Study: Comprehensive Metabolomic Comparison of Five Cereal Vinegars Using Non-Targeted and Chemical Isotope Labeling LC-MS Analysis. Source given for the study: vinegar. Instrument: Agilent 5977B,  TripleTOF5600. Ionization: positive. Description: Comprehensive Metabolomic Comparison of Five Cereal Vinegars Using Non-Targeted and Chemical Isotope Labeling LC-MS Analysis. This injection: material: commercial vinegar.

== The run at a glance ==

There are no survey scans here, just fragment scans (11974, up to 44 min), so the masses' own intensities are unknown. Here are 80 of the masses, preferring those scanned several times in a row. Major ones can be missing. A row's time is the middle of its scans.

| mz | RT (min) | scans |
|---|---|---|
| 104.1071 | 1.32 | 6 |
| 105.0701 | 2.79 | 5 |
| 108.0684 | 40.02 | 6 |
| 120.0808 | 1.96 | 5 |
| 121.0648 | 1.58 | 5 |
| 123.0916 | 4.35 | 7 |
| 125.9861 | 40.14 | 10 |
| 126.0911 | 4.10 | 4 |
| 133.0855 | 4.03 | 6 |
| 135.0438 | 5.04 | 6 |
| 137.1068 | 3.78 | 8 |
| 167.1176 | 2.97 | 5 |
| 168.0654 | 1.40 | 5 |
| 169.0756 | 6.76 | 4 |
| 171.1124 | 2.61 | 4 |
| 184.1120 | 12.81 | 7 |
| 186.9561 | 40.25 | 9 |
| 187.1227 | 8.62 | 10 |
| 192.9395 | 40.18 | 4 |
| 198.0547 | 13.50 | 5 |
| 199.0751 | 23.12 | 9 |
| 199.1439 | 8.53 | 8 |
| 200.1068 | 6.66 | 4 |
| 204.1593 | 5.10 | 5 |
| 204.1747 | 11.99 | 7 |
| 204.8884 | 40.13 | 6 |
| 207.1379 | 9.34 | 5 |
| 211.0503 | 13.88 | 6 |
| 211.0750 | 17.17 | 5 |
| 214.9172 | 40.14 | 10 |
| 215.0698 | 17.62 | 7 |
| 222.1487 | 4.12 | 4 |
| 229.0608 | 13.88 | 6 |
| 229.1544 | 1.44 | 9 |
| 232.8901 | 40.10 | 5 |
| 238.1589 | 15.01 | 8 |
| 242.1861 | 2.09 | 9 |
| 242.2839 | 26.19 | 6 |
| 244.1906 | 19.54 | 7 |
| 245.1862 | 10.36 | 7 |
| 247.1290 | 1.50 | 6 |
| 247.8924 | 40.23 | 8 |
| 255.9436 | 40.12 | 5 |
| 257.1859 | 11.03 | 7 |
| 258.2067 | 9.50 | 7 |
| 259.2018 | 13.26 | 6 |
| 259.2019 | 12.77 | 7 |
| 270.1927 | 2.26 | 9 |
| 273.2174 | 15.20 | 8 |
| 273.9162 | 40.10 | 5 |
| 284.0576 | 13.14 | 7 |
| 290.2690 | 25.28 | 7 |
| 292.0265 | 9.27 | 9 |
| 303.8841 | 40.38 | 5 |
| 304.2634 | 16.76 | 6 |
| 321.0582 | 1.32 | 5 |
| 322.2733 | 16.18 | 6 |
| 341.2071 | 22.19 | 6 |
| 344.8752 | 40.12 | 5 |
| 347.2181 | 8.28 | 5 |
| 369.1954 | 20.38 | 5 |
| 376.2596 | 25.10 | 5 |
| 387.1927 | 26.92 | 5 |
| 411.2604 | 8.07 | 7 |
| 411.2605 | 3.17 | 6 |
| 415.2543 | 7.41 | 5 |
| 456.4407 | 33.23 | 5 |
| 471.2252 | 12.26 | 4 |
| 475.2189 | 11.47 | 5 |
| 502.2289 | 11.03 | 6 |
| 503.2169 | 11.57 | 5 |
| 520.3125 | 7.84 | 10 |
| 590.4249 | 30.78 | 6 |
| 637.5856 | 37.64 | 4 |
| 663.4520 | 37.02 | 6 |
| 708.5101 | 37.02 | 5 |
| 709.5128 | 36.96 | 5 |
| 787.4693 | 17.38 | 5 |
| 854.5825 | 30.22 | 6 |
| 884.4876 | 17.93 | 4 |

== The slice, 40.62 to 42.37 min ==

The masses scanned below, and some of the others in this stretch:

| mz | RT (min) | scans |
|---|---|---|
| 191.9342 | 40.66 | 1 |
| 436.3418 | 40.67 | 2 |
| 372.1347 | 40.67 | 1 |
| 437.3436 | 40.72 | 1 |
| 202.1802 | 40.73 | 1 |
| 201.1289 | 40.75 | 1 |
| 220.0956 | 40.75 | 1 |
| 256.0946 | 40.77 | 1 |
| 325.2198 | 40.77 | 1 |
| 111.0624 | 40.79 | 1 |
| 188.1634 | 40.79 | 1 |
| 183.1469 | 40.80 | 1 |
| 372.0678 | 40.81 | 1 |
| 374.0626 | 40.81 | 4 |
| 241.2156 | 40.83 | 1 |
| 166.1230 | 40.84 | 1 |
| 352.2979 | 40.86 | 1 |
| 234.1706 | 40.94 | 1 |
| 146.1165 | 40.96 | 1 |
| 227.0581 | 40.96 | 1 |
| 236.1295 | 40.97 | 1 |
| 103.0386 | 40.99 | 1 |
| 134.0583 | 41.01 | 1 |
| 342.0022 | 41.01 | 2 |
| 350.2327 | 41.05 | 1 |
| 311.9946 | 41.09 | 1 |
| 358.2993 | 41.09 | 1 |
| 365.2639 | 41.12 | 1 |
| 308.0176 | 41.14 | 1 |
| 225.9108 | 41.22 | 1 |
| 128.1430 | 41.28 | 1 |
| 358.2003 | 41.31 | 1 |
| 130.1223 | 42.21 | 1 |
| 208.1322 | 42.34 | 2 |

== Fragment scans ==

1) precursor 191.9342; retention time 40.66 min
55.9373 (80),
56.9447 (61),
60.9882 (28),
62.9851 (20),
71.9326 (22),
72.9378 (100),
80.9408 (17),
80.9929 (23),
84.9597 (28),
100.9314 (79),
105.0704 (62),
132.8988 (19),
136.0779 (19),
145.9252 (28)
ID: No annotation.

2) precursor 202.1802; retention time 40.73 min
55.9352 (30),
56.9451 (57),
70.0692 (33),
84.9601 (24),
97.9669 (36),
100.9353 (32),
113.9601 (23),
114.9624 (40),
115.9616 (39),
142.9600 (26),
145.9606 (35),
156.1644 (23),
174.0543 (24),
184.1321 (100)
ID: Tentative composition C11H24NO2+. Much of the strong signal is not assigned to this ion.

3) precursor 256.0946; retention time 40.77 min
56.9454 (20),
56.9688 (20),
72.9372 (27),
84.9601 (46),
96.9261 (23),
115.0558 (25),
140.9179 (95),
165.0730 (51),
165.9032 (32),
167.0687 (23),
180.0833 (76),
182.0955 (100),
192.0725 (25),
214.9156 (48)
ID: Losses from the precursor: C2H2O3 to 182.0955.

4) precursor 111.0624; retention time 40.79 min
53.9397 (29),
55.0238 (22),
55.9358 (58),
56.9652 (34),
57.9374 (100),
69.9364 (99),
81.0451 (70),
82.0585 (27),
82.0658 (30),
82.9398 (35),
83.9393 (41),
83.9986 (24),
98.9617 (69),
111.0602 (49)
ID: No confident match or formula.

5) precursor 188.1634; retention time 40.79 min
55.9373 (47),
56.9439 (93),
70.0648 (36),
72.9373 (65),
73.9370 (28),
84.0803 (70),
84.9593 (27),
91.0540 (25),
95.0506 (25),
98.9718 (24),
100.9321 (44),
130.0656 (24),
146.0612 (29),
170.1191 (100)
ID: Fragments with one fitting formula: 84.0803 C5H10N+, 70.0648 C4H8N+. Possible markers: 84.0803 (lysine or pipecolate immonium), 70.0648 (proline immonium).

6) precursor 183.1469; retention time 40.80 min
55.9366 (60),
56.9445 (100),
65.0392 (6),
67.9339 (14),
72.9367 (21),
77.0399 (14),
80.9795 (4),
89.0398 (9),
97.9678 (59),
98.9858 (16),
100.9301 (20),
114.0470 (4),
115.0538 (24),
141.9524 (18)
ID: Unknown.

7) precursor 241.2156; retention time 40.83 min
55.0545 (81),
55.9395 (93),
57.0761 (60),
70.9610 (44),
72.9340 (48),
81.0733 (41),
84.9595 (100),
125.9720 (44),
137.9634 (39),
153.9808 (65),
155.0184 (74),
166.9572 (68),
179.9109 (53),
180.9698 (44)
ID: Fragments with one fitting formula: 55.0545 C4H7+.

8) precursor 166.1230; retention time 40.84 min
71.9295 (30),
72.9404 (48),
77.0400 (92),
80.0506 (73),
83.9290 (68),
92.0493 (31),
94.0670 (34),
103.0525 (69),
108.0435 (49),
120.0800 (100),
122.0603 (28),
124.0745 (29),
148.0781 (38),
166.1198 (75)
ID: Fragments with one fitting formula: 92.0493 C6H6N+, 80.0506 C5H6N+.

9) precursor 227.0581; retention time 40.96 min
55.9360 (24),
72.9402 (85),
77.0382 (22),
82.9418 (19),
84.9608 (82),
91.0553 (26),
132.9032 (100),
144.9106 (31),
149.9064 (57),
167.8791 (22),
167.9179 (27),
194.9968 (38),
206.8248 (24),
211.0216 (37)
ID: Fragments with one fitting formula: 91.0553 C7H7+, 77.0382 C6H5+. Possible markers: 91.0553 (benzyl or tropylium).

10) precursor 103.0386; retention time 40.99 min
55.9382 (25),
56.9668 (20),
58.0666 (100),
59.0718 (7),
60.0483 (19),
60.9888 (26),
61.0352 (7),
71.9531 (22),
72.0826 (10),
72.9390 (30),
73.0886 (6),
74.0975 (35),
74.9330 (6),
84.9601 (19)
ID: Tentative composition C4H7O3+. The call may need more than this one scan. Much of the strong signal is not assigned to this ion.

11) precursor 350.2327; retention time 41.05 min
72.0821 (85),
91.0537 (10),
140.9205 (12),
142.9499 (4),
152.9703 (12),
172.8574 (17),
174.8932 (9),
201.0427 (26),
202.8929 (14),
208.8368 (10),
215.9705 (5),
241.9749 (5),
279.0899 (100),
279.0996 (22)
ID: Tentative composition C20H32NO4+. Much of the strong signal is not assigned to this ion.

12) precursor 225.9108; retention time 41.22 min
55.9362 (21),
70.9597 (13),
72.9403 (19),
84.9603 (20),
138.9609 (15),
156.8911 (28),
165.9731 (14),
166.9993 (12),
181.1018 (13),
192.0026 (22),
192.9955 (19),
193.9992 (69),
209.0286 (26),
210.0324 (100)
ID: No annotation.

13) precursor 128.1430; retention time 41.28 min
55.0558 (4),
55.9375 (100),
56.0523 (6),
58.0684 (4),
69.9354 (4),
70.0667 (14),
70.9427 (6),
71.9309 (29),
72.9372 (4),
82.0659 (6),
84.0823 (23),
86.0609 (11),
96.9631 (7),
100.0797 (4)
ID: Tentative composition C8H18N+. The call may need more than this one scan. Much of the strong signal is not assigned to this ion.

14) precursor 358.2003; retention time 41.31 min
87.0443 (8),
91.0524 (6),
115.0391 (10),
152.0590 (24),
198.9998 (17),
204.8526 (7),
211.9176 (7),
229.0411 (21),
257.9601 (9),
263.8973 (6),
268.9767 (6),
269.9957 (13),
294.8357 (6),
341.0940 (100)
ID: Tentative composition C21H28NO4+. The call may need more than this one scan. Much of the strong signal is not assigned to this ion.

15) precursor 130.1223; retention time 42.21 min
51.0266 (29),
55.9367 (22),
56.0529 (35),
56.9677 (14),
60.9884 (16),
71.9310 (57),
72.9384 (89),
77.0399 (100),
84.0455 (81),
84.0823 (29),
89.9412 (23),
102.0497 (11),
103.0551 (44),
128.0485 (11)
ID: Tentative composition C7H16NO+. Much of the strong signal is not assigned to this ion.

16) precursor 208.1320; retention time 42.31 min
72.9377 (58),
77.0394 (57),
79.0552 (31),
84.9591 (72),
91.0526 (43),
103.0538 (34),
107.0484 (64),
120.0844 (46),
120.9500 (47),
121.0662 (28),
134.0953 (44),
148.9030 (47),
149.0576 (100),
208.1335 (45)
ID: Tentative composition C12H18NO2+. Much of the strong signal is not assigned to this ion.

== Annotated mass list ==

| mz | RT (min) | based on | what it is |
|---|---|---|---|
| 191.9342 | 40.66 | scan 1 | no label |
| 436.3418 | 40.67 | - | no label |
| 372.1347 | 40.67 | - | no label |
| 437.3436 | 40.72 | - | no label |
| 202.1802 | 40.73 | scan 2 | tentatively C11H24NO2+ (the spectrum may be mixed) |
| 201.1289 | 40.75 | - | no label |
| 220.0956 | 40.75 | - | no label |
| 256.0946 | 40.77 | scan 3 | no label |
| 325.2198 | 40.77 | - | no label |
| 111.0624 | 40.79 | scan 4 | no label |
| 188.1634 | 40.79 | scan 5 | no label |
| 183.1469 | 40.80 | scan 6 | no label |
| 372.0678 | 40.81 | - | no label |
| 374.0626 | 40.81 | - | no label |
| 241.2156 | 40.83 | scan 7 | no label |
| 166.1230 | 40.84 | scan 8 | no label |
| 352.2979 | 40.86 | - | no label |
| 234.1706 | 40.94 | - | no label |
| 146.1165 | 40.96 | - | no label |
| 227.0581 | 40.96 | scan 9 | no label |
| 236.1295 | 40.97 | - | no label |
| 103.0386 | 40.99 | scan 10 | tentatively C4H7O3+ (the spectrum may be mixed) |
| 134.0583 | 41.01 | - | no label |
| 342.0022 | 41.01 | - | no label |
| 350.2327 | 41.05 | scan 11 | tentatively C20H32NO4+ (the spectrum may be mixed) |
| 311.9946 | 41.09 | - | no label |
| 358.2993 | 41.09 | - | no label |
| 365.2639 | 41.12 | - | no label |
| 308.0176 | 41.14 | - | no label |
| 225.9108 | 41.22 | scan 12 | no label |
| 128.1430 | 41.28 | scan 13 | tentatively C8H18N+ (the spectrum may be mixed) |
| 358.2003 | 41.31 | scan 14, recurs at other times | tentatively C21H28NO4+ (the spectrum may be mixed) (perhaps background, or a peak's tail) |
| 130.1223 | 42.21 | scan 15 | tentatively C7H16NO+ (the spectrum may be mixed) |
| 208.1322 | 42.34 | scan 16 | tentatively C12H18NO2+ (the spectrum may be mixed) |